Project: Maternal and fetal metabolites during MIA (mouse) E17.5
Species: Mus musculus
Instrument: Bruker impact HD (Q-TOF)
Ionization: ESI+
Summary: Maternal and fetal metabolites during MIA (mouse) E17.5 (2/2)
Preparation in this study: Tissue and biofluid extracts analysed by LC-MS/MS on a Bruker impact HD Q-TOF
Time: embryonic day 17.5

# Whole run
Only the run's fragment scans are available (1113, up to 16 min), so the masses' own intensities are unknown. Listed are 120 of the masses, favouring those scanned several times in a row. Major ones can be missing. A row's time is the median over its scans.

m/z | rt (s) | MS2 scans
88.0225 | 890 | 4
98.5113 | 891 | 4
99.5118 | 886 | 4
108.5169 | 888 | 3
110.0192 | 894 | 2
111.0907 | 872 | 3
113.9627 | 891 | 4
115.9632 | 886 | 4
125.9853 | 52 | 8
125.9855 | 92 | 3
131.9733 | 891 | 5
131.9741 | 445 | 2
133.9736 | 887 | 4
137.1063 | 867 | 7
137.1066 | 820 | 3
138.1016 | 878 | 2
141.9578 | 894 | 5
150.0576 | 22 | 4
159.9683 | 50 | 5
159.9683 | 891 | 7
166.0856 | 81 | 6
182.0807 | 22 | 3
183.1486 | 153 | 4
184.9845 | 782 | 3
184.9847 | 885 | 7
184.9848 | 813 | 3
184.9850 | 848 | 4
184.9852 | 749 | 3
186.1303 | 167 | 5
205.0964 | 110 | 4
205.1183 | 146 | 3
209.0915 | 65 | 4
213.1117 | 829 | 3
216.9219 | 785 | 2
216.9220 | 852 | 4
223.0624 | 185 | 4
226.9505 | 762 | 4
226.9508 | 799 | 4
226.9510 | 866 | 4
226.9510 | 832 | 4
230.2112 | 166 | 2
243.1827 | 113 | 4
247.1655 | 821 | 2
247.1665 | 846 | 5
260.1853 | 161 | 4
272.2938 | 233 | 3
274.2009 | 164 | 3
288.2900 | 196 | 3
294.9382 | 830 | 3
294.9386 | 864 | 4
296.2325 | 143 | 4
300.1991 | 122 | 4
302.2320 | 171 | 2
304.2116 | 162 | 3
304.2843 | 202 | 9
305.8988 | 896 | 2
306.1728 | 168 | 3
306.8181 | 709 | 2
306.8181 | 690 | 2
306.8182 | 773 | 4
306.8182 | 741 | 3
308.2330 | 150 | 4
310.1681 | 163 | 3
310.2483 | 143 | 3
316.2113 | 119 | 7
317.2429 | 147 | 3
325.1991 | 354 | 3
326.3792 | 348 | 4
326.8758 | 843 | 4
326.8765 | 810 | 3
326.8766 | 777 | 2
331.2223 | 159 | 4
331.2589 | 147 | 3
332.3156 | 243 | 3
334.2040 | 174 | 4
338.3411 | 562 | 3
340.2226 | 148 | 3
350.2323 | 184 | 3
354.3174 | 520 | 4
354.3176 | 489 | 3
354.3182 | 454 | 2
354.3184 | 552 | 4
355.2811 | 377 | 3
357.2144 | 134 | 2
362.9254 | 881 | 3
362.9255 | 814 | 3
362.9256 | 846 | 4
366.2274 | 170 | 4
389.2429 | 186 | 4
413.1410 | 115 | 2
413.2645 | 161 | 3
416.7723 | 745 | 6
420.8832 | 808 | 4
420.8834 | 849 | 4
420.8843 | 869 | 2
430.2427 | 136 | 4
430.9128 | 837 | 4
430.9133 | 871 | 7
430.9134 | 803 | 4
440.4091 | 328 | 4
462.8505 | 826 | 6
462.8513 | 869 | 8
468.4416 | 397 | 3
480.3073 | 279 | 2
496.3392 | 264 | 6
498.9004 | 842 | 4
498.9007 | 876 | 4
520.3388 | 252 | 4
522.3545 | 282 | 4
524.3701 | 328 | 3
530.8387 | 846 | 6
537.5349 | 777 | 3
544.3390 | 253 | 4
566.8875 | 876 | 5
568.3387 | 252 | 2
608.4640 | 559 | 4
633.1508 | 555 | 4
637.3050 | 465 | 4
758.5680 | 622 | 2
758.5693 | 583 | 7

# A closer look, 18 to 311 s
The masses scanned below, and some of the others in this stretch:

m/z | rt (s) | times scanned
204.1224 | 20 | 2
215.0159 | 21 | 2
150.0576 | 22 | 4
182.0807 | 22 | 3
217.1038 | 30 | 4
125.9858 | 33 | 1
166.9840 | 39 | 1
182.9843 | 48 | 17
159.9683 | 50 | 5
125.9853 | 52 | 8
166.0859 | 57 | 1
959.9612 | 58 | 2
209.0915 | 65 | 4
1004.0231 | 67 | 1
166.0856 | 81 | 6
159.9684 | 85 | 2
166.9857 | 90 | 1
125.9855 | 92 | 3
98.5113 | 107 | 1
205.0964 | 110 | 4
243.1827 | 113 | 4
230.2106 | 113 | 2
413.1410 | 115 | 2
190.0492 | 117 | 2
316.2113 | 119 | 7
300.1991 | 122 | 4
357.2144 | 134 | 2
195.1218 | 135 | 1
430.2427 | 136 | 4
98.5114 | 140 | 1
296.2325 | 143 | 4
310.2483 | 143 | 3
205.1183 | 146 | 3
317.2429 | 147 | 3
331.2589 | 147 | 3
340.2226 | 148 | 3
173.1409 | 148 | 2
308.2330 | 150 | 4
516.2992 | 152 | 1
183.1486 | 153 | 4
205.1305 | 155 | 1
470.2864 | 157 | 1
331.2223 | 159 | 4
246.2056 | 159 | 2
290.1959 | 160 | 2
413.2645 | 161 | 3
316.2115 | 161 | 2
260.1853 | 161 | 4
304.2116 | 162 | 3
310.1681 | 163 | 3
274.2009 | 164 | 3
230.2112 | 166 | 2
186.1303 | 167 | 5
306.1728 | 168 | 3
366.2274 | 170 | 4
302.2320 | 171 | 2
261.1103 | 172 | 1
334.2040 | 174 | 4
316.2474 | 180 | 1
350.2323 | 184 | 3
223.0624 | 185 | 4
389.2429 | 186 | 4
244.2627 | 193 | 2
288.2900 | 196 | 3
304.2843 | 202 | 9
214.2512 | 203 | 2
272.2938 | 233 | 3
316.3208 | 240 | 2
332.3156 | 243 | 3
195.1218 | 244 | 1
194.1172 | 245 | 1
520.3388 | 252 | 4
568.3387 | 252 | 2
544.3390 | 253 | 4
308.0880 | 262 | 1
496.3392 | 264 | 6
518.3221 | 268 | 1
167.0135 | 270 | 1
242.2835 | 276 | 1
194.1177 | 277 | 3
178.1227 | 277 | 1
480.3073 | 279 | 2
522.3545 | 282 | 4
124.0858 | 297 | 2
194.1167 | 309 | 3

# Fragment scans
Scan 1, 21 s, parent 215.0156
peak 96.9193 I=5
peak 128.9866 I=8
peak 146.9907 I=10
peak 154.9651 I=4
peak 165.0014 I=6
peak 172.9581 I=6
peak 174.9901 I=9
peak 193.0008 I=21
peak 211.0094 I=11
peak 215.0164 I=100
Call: Ion formula probably C6H8NaO7+. Another ion of the same compound would help confirm this.

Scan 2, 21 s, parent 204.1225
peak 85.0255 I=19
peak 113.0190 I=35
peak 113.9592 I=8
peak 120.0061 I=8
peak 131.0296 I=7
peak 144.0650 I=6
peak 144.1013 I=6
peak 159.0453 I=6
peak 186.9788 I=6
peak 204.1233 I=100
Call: Composition C9H18NO4+; not identified further. This scan alone may not settle the call.

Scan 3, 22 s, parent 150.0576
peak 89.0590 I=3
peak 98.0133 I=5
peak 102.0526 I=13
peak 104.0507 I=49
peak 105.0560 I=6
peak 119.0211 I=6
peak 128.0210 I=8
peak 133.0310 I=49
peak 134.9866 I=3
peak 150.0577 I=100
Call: Ion formula probably C5H12NO2S+. This scan alone may not settle the call.

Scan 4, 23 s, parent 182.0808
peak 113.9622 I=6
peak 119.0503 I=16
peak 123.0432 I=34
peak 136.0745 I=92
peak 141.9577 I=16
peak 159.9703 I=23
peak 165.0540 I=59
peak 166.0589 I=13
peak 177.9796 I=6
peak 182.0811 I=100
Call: C9H11NO3, seen as [M+H]+; assigned to Tyrosine, NC(Cc1ccc(O)cc1)C(=O)O. This scan alone may not settle the call. Estimated probability 0.91.
Assigned peaks:
  182.0811: precursor
  165.0540: C9H9O3+
  136.0745: C8H10NO+ tyrosine immonium
  123.0432: C7H7O2+
  119.0503: C8H7O+
Candidates for C9H11NO3 [M+H]+, with the chance of each:
  Tyrosine, NC(Cc1ccc(O)cc1)C(=O)O, p=91%
  other, p=9%

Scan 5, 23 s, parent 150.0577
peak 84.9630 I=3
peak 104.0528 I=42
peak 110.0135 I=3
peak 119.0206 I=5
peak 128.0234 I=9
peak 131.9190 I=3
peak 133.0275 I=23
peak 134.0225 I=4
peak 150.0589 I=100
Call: Likely Methionine, CSCCC(N)C(=O)O (C5H11NO2S, [M+H]+). This scan alone may not settle the call. Estimated probability 0.78.
Assigned peaks:
  150.0589: precursor
  104.0528: C4H10NS+
Candidates for C5H11NO2S [M+H]+, with the chance of each:
  Methionine, CSCCC(N)C(=O)O, p=78%
  other, p=22%

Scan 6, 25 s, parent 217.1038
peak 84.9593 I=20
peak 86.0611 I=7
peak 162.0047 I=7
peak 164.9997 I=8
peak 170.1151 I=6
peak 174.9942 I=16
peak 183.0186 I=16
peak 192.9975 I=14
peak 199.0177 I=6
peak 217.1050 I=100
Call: No formula scored well. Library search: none.

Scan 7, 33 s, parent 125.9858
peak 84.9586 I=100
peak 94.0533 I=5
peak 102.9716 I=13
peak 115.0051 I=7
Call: Probably not a sample metabolite as such: calcium adduct ion, CaC3H4NO2+. This scan alone may not settle the call. Estimated probability 0.80.

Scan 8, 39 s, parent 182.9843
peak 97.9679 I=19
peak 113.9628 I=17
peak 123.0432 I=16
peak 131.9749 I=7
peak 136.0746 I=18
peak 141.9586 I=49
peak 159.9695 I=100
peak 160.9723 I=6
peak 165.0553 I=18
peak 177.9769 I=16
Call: Likely inorganic or metal-containing ion. Estimated probability 0.80.

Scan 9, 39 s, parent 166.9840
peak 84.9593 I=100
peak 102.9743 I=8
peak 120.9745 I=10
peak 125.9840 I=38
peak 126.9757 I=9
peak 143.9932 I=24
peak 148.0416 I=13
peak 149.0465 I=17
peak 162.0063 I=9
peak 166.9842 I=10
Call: Likely inorganic or metal-containing ion. Estimated probability 0.80.

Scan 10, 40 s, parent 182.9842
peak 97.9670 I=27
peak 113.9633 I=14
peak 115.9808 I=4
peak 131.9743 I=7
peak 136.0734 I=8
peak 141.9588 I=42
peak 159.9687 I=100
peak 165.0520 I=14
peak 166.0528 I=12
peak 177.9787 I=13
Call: Likely inorganic or metal-containing ion. Estimated probability 0.80.

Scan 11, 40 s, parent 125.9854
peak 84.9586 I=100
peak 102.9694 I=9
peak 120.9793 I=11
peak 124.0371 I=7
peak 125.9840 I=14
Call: Probably not a sample metabolite as such: calcium adduct ion, CaC3H4NO2+. Estimated probability 0.65.

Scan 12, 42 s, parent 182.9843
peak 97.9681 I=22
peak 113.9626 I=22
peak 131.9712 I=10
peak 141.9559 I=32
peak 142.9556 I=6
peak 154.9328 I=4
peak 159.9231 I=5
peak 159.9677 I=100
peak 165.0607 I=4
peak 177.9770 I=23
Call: Likely inorganic or metal-containing ion. Estimated probability 0.80.

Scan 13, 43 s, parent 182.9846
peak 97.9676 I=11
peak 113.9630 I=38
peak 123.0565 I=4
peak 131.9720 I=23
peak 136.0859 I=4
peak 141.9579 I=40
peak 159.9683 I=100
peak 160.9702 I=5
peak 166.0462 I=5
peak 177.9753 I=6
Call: Likely inorganic or metal-containing ion. Estimated probability 0.80.

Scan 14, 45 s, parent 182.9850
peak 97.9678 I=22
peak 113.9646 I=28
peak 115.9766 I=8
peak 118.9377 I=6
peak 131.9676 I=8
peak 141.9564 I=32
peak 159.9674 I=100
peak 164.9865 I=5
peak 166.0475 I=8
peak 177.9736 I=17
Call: Likely inorganic or metal-containing ion. Estimated probability 0.80.

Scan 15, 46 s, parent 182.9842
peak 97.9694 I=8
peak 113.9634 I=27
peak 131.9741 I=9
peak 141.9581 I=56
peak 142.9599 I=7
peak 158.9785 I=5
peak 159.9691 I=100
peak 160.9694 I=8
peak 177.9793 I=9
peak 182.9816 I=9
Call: Likely inorganic or metal-containing ion. Estimated probability 0.80.

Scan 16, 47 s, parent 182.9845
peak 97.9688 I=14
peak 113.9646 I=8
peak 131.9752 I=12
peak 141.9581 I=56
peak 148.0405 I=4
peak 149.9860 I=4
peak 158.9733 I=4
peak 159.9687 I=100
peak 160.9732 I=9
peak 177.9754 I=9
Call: Likely inorganic or metal-containing ion. Estimated probability 0.80.

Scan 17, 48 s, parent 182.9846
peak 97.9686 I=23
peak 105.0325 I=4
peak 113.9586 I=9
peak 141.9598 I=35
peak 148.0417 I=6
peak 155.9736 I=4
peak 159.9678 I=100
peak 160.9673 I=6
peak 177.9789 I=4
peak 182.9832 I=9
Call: Likely inorganic or metal-containing ion. Estimated probability 0.80.

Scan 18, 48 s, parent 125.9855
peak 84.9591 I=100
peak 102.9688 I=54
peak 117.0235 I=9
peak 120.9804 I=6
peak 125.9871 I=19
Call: Probably not a sample metabolite as such: calcium adduct ion, CaC3H4NO2+. Estimated probability 0.89.

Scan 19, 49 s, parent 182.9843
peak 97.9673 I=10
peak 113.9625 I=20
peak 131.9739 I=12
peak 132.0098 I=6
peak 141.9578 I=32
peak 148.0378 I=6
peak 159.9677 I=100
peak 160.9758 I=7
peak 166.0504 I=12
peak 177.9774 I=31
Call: Likely inorganic or metal-containing ion. Estimated probability 0.80.

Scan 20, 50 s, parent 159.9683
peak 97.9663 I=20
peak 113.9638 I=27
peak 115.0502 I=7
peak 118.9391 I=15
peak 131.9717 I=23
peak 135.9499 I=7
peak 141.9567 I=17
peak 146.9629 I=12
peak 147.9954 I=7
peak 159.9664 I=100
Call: Likely inorganic or metal-containing ion. Estimated probability 0.80.

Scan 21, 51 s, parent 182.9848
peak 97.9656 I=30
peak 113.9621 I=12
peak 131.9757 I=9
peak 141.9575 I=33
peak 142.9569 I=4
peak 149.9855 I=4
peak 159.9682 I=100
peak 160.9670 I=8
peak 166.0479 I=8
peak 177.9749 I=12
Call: Likely inorganic or metal-containing ion. Estimated probability 0.80.

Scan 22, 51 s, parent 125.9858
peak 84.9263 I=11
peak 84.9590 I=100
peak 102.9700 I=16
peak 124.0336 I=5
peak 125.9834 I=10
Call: Probably not a sample metabolite as such: calcium adduct ion, CaC3H4NO2+. This scan alone may not settle the call. Estimated probability 0.87.

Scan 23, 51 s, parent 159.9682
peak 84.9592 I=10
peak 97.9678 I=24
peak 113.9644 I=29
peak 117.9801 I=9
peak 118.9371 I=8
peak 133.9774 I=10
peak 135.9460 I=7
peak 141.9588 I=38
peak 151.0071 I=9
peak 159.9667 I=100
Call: Likely inorganic or metal-containing ion. This scan alone may not settle the call. Estimated probability 0.67.

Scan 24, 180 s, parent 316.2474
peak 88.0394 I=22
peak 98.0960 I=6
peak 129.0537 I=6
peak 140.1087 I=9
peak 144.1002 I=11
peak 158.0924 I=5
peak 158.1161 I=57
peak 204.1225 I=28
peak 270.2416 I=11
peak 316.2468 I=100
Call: Ion formula probably C17H34NO4+. This scan alone may not settle the call.

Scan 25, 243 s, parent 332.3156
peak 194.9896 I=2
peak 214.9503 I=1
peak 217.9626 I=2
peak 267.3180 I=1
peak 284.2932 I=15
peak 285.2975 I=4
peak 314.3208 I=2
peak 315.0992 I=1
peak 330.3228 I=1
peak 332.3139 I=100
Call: Ion formula probably C19H42NO3+. Estimated probability 0.59.
Assigned peaks:
  332.3139: precursor
  284.2932: C18H38NO+

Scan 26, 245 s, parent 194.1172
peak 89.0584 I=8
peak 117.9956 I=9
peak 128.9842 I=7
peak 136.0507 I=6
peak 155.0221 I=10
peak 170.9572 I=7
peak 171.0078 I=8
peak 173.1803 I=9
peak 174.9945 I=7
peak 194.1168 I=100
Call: Ion formula probably C11H16NO2+.

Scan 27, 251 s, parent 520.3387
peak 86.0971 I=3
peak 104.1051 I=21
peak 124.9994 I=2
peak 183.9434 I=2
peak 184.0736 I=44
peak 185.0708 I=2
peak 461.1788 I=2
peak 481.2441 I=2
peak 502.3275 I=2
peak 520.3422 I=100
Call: Tentatively the lipid LPC 18:2 (C26H50NO7P, [M+H]+). This scan alone may not settle the call. Estimated probability 0.69.
Assigned peaks:
  520.3422: precursor
  502.3275: C26H49NO6P+
  184.0736: C5H15NO4P+
  86.0971: C5H12N+

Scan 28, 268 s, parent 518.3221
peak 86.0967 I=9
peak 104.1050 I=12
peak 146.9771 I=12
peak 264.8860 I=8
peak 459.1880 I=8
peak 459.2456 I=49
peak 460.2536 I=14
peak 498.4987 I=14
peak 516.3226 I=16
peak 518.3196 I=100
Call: Likely the lipid LPC 16:0 (C24H50NO7P, [M+Na]+).

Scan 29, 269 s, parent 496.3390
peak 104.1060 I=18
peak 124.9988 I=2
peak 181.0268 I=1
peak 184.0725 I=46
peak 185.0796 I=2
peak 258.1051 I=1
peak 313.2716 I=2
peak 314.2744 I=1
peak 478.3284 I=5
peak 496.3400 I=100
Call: Appears at about the same time as scan 28, and together they fit one molecule, C24H50NO7P, as [M+Na]+ there and [M+H]+ here. Lipid: LPC 16:0 (C24H50NO7P, [M+H]+).
Assigned peaks:
  496.3400: precursor
  478.3284: C24H49NO6P+
  184.0725: C5H15NO4P+
  124.9988: C2H6O4P+
  104.1060: C5H14NO+

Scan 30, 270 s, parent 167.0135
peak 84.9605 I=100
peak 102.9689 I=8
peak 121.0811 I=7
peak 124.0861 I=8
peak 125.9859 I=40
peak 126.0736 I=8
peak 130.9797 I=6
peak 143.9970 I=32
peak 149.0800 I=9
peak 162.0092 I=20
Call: Likely inorganic or metal-containing ion. Estimated probability 0.80.

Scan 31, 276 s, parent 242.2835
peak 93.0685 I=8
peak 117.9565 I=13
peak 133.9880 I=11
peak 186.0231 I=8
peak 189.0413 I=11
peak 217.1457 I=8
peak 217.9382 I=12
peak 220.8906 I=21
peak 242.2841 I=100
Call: Ion formula probably C16H36N+.

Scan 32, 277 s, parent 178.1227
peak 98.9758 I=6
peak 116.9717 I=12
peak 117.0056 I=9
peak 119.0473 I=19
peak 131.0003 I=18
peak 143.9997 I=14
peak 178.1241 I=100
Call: Ion formula probably C11H16NO+. This scan alone may not settle the call.

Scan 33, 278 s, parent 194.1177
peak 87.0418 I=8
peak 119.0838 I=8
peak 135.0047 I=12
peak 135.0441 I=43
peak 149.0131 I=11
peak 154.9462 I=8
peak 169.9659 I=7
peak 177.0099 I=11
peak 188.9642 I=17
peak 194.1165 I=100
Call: Ion formula probably C11H16NO2+.

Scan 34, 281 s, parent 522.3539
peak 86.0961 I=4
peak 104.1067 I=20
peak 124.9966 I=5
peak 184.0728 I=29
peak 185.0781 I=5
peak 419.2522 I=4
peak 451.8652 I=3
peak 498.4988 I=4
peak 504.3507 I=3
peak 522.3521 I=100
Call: lysophosphatidylcholine; LPC 18:1; C26H52NO7P; [M+H]+.
Assigned peaks:
  522.3521: precursor
  419.2522: C21H40O6P+
  184.0728: C5H15NO4P+
  104.1067: C5H14NO+
  86.0961: C5H12N+

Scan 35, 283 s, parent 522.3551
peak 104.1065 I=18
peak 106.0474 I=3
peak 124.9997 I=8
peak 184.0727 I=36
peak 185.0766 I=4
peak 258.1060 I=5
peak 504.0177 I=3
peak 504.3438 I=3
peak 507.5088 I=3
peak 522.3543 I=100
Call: lysophosphatidylcholine; LPC 18:1; C26H52NO7P; [M+H]+.
Assigned peaks:
  522.3543: precursor
  504.3438: C26H51NO6P+
  184.0727: C5H15NO4P+
  124.9997: C2H6O4P+
  104.1065: C5H14NO+

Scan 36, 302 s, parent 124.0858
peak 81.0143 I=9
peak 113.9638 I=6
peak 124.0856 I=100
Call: Ion formula probably C6H10N3+. This scan alone may not settle the call.

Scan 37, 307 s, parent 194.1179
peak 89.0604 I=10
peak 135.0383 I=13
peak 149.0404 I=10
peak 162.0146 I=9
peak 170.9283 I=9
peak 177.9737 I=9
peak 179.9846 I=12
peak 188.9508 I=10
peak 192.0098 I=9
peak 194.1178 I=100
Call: Ion formula probably C11H16NO2+.

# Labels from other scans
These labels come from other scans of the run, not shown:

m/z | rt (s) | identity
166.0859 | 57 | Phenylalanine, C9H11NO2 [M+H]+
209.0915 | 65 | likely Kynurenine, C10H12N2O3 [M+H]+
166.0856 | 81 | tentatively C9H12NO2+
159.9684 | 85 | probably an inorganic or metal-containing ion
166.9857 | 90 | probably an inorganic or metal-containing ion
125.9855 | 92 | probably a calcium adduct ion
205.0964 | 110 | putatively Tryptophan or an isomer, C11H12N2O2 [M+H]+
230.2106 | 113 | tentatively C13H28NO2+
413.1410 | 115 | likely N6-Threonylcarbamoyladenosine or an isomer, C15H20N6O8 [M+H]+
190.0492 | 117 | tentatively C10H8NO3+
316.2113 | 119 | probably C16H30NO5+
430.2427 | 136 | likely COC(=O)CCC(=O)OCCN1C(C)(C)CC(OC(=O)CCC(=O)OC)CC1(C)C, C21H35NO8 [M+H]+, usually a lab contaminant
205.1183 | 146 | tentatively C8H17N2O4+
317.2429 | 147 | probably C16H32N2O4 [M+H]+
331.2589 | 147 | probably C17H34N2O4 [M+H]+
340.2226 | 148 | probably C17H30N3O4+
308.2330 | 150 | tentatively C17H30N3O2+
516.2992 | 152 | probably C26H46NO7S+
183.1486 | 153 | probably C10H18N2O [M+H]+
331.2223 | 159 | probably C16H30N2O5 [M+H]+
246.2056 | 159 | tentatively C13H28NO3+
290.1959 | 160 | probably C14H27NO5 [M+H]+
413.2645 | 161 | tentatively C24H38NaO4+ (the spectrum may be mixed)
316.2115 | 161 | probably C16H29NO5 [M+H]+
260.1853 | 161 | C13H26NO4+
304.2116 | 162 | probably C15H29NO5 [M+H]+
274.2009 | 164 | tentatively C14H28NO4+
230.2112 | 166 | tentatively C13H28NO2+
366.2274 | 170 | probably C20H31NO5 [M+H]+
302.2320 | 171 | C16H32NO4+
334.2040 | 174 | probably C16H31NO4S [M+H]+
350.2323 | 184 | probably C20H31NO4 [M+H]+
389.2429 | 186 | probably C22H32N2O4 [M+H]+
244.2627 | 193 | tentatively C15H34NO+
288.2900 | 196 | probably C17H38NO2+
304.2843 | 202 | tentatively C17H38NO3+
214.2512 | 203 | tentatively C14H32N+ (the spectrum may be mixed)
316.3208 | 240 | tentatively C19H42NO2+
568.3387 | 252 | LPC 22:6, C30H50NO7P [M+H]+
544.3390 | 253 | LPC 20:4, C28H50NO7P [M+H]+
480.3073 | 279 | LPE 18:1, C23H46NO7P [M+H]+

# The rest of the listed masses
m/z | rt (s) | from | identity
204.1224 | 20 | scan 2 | probably C9H18NO4+
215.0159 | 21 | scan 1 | tentatively C6H8NaO7+
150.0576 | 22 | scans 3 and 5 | likely Methionine, C5H11NO2S [M+H]+
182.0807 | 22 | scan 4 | likely Tyrosine, C9H11NO3 [M+H]+
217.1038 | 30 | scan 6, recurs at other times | unknown (perhaps background, or a peak's tail)
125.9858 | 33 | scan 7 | probably a calcium adduct ion
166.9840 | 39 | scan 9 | probably an inorganic or metal-containing ion
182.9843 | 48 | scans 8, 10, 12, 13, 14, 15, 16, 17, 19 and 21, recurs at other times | probably an inorganic or metal-containing ion (perhaps background, or a peak's tail)
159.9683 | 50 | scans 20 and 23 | probably an inorganic or metal-containing ion
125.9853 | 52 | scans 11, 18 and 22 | probably a calcium adduct ion
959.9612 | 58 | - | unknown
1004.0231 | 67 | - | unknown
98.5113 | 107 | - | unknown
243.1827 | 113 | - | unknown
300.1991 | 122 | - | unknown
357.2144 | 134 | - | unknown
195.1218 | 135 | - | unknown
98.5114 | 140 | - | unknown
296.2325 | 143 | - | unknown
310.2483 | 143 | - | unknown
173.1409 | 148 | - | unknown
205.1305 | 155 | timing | probably [M+Na]+ of the molecule that gives 183.1486 (C10H18N2O)
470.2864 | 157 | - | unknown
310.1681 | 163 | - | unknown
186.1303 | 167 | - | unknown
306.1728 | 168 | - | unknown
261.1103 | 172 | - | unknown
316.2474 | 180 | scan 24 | tentatively C17H34NO4+
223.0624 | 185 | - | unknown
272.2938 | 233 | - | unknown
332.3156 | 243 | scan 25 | tentatively C19H42NO3+
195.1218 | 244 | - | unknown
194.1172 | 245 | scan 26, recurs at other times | tentatively C11H16NO2+ (perhaps background, or a peak's tail)
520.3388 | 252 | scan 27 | tentatively LPC 18:2, C26H50NO7P [M+H]+
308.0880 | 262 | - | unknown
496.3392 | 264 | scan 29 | LPC 16:0, C24H50NO7P [M+H]+
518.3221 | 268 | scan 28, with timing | probably [M+Na]+ of the molecule that gives 496.3392 (LPC 16:0)
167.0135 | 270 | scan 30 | probably an inorganic or metal-containing ion
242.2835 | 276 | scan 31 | tentatively C16H36N+
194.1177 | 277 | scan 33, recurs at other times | tentatively C11H16NO2+ (perhaps background, or a peak's tail)
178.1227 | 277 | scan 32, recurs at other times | tentatively C11H16NO+ (perhaps background, or a peak's tail)
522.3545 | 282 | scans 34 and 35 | LPC 18:1, C26H52NO7P [M+H]+
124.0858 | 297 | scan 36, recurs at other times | tentatively C6H10N3+ (perhaps background, or a peak's tail)
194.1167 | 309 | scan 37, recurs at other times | tentatively C11H16NO2+ (perhaps background, or a peak's tail)

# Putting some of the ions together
- At 153 s, 2 masses probably come from one molecule, C10H18N2O: 183.1486 [M+H]+ and 205.1305 [M+Na]+.
- At 264 s, 2 masses probably come from one molecule, LPC 16:0 (C24H50NO7P): 496.3392 [M+H]+ and 518.3221 [M+Na]+.